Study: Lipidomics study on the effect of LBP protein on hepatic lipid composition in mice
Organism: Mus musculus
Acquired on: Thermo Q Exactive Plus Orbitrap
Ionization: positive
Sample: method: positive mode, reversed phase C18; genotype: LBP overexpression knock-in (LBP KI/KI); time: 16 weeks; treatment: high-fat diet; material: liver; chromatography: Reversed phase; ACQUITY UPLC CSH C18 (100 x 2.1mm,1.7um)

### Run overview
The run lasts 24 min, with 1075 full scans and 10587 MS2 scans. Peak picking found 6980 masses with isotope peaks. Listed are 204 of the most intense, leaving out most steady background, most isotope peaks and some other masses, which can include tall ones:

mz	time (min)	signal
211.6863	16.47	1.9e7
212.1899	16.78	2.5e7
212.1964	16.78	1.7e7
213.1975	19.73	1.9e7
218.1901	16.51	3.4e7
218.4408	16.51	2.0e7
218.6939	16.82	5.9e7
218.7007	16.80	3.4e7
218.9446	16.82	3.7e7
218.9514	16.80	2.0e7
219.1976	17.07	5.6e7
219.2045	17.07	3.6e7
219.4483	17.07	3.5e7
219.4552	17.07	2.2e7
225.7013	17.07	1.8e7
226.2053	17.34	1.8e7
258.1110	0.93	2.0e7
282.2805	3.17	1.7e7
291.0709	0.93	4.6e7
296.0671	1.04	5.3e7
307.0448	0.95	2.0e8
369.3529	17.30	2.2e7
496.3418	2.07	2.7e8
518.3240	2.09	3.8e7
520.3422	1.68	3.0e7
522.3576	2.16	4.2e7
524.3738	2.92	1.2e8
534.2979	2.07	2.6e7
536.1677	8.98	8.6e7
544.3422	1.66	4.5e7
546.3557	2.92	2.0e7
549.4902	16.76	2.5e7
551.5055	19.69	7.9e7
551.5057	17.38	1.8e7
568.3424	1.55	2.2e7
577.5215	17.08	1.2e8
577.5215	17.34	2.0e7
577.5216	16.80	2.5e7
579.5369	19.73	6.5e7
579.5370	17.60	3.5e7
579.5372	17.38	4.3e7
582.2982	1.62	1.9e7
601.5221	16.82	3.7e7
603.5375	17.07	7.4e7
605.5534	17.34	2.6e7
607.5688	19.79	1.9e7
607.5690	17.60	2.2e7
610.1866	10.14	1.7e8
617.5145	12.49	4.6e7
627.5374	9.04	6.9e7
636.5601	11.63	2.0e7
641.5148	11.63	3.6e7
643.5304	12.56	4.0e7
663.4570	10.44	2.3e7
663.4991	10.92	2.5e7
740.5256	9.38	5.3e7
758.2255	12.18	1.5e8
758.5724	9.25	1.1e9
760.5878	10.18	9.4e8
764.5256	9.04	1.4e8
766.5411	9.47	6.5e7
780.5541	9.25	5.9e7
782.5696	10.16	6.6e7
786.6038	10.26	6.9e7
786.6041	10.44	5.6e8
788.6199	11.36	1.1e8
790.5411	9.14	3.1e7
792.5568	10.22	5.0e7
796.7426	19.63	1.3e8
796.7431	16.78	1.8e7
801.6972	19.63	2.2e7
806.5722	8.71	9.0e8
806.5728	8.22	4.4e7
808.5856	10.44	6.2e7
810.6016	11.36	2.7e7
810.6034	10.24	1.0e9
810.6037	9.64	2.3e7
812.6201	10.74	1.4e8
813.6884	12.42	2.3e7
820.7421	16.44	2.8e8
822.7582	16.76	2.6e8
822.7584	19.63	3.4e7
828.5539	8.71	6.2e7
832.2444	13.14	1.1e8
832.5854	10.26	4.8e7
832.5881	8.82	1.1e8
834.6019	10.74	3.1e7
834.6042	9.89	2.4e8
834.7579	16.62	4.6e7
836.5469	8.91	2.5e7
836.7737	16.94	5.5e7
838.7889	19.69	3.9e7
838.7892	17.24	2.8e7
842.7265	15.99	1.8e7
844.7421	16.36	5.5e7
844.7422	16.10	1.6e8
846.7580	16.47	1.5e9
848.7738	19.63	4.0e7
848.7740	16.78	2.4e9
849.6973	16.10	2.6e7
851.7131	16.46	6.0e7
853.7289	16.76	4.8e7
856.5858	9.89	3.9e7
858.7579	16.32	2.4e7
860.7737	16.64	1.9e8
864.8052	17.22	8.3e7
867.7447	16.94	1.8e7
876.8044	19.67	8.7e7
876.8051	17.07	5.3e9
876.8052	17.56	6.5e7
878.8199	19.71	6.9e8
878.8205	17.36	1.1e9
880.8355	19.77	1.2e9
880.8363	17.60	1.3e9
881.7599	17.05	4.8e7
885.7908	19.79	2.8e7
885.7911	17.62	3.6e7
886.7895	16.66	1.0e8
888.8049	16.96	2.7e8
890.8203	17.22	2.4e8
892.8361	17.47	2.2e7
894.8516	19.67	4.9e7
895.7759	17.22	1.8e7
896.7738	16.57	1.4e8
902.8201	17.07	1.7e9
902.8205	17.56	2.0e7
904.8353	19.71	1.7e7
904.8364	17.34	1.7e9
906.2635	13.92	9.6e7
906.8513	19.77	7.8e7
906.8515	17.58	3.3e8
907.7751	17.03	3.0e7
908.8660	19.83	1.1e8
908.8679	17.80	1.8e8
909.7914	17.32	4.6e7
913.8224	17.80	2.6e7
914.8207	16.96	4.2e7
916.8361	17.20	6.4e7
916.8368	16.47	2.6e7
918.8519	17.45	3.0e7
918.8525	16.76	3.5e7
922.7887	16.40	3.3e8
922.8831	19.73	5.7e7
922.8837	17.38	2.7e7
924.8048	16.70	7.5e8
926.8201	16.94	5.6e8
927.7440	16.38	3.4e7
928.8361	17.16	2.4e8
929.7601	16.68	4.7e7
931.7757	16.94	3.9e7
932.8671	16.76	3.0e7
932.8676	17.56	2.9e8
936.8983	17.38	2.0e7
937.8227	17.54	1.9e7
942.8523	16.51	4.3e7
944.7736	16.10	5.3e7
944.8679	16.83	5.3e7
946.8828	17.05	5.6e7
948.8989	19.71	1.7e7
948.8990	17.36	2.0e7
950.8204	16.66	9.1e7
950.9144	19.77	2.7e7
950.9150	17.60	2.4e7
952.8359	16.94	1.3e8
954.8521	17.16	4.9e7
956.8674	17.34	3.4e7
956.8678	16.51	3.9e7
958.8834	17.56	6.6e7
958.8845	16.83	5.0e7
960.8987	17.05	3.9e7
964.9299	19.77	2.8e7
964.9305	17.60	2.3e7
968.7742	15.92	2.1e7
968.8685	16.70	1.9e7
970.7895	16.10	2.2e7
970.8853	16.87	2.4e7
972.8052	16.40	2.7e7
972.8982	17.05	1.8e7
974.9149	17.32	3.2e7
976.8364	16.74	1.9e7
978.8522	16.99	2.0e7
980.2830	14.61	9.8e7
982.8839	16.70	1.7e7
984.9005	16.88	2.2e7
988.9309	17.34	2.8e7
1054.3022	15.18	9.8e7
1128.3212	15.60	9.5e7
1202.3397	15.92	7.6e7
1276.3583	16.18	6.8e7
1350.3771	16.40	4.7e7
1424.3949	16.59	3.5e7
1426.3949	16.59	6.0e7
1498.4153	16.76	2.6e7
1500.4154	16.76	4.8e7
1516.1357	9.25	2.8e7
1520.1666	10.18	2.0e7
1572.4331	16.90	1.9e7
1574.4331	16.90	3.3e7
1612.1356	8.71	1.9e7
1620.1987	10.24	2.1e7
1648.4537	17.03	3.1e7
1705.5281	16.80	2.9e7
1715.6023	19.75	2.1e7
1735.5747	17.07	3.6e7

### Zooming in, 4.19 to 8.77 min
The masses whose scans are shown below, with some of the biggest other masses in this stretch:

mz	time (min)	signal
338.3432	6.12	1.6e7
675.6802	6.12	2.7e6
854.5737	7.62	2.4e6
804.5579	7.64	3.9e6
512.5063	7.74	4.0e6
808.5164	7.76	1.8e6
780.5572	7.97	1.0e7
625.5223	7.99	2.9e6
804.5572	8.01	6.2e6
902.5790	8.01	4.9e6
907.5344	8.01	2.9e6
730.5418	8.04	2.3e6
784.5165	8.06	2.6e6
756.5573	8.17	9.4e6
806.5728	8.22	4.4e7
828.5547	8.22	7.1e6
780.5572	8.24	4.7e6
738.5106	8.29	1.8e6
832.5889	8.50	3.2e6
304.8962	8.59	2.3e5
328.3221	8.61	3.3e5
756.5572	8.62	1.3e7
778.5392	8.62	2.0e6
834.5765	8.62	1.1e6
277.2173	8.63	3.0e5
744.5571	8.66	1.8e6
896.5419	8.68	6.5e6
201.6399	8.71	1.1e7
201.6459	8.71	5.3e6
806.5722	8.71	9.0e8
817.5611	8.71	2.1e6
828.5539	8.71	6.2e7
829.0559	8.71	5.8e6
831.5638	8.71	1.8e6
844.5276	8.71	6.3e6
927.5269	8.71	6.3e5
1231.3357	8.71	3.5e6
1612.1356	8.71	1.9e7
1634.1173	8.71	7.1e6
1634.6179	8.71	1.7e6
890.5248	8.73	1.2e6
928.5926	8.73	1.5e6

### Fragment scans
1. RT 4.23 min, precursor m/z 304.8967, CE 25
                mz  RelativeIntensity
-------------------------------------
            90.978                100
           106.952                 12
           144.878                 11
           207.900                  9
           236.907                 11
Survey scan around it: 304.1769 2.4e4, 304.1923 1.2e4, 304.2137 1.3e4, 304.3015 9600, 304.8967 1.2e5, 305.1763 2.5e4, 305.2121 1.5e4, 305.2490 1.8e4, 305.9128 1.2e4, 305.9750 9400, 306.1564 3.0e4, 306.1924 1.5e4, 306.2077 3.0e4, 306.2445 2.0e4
Likely inorganic or metal-containing ion. This scan alone may not settle the call.

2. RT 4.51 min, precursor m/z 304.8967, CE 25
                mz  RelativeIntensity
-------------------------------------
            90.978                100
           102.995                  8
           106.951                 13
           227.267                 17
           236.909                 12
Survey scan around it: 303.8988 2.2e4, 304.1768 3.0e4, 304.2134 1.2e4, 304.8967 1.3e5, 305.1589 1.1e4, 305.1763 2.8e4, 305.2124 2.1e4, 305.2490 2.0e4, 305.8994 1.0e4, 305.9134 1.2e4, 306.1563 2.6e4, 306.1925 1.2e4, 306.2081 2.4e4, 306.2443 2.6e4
Likely inorganic or metal-containing ion.

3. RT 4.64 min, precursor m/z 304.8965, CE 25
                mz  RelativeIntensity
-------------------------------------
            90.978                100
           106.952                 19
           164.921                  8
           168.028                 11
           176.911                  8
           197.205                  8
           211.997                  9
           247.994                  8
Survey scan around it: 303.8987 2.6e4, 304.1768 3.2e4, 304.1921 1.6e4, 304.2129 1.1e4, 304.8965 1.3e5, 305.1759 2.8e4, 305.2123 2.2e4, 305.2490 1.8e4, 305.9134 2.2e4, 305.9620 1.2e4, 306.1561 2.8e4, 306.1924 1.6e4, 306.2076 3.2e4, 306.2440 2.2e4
Likely inorganic or metal-containing ion.

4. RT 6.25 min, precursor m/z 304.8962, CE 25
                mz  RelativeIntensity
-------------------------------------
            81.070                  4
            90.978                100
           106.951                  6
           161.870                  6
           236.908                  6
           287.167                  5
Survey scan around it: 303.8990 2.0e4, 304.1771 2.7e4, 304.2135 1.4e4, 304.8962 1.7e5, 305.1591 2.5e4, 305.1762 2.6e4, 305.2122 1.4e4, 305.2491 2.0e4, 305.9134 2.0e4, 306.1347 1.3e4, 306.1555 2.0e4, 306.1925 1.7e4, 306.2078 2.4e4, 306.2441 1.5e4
Likely inorganic or metal-containing ion. This scan alone may not settle the call.

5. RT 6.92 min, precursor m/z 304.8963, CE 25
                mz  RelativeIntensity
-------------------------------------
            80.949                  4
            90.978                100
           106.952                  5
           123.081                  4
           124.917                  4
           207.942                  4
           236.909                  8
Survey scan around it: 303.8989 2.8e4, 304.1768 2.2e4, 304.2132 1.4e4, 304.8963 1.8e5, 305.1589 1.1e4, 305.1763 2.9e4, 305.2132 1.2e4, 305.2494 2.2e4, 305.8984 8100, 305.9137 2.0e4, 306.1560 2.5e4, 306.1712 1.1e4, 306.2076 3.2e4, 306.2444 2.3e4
Likely inorganic or metal-containing ion. This scan alone may not settle the call.

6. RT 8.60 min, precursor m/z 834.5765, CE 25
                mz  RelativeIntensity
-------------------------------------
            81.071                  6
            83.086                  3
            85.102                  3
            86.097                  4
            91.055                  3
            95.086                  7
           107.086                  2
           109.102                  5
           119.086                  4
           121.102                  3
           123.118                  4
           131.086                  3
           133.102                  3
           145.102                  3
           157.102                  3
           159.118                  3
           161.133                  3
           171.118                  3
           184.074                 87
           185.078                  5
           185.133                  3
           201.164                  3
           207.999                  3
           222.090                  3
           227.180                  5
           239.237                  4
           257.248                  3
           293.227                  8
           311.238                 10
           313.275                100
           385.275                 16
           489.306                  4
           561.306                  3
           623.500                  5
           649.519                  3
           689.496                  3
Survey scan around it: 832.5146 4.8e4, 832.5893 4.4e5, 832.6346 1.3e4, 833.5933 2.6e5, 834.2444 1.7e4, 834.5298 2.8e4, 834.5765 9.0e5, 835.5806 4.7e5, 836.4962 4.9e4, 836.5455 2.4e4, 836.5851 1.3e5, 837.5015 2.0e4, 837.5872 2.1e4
Low-mass fragments fit 95.086 C7H11+, 81.071 C6H9+. Formula: undetermined. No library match.

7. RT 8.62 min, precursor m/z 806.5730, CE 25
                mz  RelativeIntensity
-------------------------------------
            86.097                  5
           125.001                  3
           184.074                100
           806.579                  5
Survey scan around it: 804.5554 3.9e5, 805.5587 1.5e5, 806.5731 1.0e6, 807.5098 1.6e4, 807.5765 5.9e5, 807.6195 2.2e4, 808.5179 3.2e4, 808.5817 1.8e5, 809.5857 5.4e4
Lipid PC 38:6 (C46H80NO8P, [M+H]+); chains and positions are not fixed.
Annotated peaks:
  806.579: C46H81NO8P+ precursor
  184.074: C5H15NO4P+
  86.097: C5H12N+

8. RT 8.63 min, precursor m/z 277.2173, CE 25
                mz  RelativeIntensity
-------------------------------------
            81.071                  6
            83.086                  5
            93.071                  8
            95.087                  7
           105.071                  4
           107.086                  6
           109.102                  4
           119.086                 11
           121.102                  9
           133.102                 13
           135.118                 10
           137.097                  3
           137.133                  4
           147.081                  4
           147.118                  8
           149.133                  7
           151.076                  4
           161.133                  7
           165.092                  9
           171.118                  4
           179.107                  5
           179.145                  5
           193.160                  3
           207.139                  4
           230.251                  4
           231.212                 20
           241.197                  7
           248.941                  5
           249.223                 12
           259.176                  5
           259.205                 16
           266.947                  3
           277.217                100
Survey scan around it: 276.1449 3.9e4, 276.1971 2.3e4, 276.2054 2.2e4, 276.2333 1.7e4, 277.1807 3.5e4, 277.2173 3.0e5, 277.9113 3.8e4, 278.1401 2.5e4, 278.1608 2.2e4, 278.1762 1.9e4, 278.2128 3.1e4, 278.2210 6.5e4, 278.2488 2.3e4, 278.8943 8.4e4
The ion is C18H29O2+.
Annotated peaks:
  277.217: C18H29O2+ precursor
  249.223: C17H29O+ loss of CO
  241.197: C18H25+ loss of 2 H2O
  231.212: C17H27+ loss of CH2O2
  207.139: C13H19O2+ loss of C5H10
  193.160: C13H21O+ loss of C5H8O
  179.145: C12H19O+ loss of C6H10O
  165.092: C10H13O2+
  151.076: C9H11O2+
  149.133: C11H17+
  147.118: C11H15+
  147.081: C10H11O+
  137.133: C10H17+
  137.097: C9H13O+
  135.118: C10H15+
  133.102: C10H13+
  121.102: C9H13+
  119.086: C9H11+
  109.102: C8H13+
  107.086: C8H11+
  105.071: C8H9+
  95.087: C7H11+
  93.071: C7H9+
  83.086: C6H11+
  81.071: C6H9+

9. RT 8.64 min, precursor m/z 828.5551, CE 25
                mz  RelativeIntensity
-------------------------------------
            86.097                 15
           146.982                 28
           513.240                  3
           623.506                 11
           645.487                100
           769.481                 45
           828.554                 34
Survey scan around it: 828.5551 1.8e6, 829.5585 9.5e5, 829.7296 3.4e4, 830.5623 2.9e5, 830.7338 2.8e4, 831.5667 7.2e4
Appears at about the same time as scan 7, and the two masses fit one molecule, C46H80NO8P, as [M+H]+ there and [M+Na]+ here. So this ion is probably C46H80NNaO8P+.
Annotated peaks:
  828.554: C46H80NNaO8P+ precursor
  146.982: C2H5NaO4P+
  86.097: C5H12N+

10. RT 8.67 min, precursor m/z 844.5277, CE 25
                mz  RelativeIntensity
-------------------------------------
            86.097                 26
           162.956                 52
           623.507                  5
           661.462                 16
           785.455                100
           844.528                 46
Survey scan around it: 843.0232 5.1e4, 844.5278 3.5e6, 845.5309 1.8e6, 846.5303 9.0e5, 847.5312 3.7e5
Appears at about the same time as scan 7, and together they fit one molecule, C46H80NO8P, as [M+H]+ there and [M+K]+ here. That would make the ion C46H80KNO8P+.

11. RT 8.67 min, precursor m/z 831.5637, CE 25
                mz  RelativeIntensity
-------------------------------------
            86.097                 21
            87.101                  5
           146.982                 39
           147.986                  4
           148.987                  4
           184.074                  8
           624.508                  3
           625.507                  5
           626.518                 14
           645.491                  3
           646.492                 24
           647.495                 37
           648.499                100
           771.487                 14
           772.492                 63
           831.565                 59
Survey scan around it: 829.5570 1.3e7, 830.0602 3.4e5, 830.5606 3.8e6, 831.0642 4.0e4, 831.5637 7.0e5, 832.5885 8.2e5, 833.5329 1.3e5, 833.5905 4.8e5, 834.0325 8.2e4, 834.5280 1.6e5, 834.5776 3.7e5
Best ion formula, uncertain: C45H81N2NaO8P+. Another ion of the same compound would help confirm this.
Annotated peaks:
  831.565: C45H81N2NaO8P+ precursor
  772.492: C42H72NNaO8P+ loss of C3H9N
  146.982: C2H5NaO4P+
  86.097: C5H12N+

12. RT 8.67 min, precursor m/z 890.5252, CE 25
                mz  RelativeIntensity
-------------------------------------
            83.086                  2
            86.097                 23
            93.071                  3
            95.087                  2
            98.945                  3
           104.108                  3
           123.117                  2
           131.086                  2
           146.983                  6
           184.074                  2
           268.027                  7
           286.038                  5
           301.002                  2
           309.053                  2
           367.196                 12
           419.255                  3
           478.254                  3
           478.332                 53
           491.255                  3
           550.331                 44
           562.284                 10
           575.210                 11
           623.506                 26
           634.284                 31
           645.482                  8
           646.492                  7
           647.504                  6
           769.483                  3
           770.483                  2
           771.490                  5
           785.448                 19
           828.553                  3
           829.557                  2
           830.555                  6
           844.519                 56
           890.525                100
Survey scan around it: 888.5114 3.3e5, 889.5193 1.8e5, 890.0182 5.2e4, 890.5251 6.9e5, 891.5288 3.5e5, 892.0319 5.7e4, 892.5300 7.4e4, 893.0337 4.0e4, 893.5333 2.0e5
Low-mass fragments fit 104.108 C5H14NO+, 93.071 C7H9+, 86.097 C5H12N+. Formula: undetermined. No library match.

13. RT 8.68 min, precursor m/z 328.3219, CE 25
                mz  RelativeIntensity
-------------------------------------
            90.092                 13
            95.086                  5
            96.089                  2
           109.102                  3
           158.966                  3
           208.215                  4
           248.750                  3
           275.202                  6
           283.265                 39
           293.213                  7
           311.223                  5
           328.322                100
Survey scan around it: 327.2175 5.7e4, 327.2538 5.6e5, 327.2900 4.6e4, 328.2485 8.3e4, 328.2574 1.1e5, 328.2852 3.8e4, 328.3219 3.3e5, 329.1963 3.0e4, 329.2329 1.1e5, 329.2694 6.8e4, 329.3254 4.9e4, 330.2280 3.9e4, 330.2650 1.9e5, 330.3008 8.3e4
The ion is C20H42NO2+.
Annotated peaks:
  328.322: C20H42NO2+ precursor
  283.265: C18H35O2+ loss of C2H7N
  109.102: C8H13+
  95.086: C7H11+
  90.092: C4H12NO+
Candidates for C20H41NO2 [M+H]+, with the chance of each:
  2-(dimethylamino)ethyl hexadecanoate, CCCCCCCCCCCCCCCC(=O)OCCN(C)C 25%
  1-(dimethylamino)ethyl hexadecanoate, CCCCCCCCCCCCCCCC(=O)OC(C)N(C)C 7%
  N-ethyl-N-(2-hydroxyethyl)hexadecanamide, CCCCCCCCCCCCCCCC(=O)N(CC)CCO 6%
  other 62%

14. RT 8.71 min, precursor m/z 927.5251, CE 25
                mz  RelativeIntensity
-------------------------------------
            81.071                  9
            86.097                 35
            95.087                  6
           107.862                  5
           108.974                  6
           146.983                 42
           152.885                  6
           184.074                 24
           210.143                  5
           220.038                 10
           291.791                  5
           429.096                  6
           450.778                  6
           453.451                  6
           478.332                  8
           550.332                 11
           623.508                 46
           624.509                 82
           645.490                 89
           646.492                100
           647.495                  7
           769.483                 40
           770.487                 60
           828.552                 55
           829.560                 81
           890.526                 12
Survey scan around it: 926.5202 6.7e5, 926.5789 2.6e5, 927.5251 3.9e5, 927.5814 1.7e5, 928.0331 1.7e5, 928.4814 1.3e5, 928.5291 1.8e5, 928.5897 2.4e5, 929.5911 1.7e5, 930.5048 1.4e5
Low-mass fragments fit 95.087 C7H11+, 86.097 C5H12N+, 81.071 C6H9+. Formula: undetermined. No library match.

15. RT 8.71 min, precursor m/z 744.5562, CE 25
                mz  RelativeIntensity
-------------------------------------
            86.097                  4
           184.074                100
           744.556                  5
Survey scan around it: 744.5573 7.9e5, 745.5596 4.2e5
Likely formula C41H78NO8P ([M+H]+, ion C41H79NO8P+). Class: Glycerophospholipids.
Annotated peaks:
  744.556: C41H79NO8P+ precursor
  184.074: C5H15NO4P+
  86.097: C5H12N+

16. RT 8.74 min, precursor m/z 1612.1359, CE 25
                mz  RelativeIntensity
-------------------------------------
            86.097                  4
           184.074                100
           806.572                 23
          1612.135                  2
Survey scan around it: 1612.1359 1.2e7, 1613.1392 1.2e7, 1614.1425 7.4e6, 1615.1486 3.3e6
Elutes with scan 7, and together they fit one molecule, C46H80NO8P, as [M+H]+ there and [2M+H]+ here. Likely the lipid PC 38:6 (C46H80NO8P, [2M+H]+). Another ion of the same compound would help confirm this.
Annotated peaks:
  1612.135: C92H161N2O16P2+ precursor
  184.074: C5H15NO4P+

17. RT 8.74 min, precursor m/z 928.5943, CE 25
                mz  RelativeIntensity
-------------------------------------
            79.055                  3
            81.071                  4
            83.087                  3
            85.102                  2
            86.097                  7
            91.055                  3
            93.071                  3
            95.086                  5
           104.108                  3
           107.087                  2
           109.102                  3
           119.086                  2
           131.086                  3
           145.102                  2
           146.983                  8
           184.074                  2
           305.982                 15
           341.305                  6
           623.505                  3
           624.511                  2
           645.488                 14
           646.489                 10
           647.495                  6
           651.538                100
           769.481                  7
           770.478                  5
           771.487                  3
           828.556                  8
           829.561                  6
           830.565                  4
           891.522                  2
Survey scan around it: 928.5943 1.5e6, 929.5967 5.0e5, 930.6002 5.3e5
Tentatively the lipid PI 40:6 (C49H83O13P, [M+NH4]+).
Annotated peaks:
  647.495: C39H67O7+
  645.488: C36H70O7P+
  95.086: C7H11+

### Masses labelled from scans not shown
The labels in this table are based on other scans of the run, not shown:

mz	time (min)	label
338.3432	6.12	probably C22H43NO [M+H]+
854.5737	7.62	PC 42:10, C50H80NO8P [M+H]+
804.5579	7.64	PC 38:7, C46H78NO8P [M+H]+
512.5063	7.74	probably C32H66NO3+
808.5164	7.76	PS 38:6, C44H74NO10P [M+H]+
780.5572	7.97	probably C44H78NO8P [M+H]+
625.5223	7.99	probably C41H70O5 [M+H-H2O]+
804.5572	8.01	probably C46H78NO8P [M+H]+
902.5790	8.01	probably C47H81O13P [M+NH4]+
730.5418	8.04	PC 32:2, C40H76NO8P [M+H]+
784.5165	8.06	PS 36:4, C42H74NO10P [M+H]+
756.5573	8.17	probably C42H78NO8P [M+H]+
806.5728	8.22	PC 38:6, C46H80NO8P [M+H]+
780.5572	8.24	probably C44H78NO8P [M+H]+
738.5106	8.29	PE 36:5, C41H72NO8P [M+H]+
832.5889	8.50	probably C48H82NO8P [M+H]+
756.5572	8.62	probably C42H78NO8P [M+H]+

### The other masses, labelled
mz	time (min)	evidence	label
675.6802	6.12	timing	probably [2M+H]+ of the molecule that gives 338.3432 (C22H43NO)
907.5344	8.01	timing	probably [M+Na]+ of the molecule that gives 902.5790 (C47H81O13P)
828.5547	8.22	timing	probably [M+Na]+ of the molecule that gives 806.5728 (PC 38:6)
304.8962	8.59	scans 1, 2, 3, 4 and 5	probably an inorganic or metal-containing ion
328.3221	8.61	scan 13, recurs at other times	C20H42NO2+ (perhaps background, or a peak's tail)
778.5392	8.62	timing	probably [M+Na]+ of the molecule that gives 756.5572 (C42H78NO8P)
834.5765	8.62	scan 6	unknown
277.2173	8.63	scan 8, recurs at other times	C18H29O2+ (perhaps background, or a peak's tail)
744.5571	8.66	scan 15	probably C41H78NO8P [M+H]+
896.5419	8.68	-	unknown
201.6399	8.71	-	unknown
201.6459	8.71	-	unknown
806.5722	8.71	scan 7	PC 38:6, C46H80NO8P [M+H]+
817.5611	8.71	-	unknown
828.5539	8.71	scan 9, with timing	probably [M+Na]+ of the molecule that gives 806.5722 (PC 38:6)
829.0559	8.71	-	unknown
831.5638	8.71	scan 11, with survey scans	probably an isotope peak of 828.5539, and not the ion that its scan alone suggests
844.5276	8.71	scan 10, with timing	probably [M+K]+ of the molecule that gives 806.5722 (PC 38:6)
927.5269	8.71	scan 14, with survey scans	probably an isotope peak of 926.5217
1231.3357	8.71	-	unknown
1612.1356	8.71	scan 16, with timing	probably [2M+H]+ of the molecule that gives 806.5722 (PC 38:6)
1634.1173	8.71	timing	probably [2M+Na]+ of the molecule that gives 806.5722 (PC 38:6)
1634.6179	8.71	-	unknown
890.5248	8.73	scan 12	unknown
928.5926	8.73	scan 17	tentatively PI 40:6, C49H83O13P [M+NH4]+

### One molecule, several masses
- At 6.12 min, 2 masses probably come from one molecule, C22H43NO: 338.3432 [M+H]+ and 675.6802 [2M+H]+.
- At 8.01 min, 2 masses probably come from one molecule, C47H81O13P: 902.5790 [M+NH4]+ and 907.5344 [M+Na]+.
- At 8.22 min, 2 masses probably come from one molecule, PC 38:6 (C46H80NO8P): 806.5728 [M+H]+ and 828.5547 [M+Na]+.
- At 8.62 min, 2 masses probably come from one molecule, C42H78NO8P: 756.5572 [M+H]+ and 778.5392 [M+Na]+.
- At 8.71 min, 5 masses probably come from one molecule, PC 38:6 (C46H80NO8P): 806.5722 [M+H]+, 828.5539 [M+Na]+, 844.5276 [M+K]+, 1612.1356 [2M+H]+ and 1634.1173 [2M+Na]+.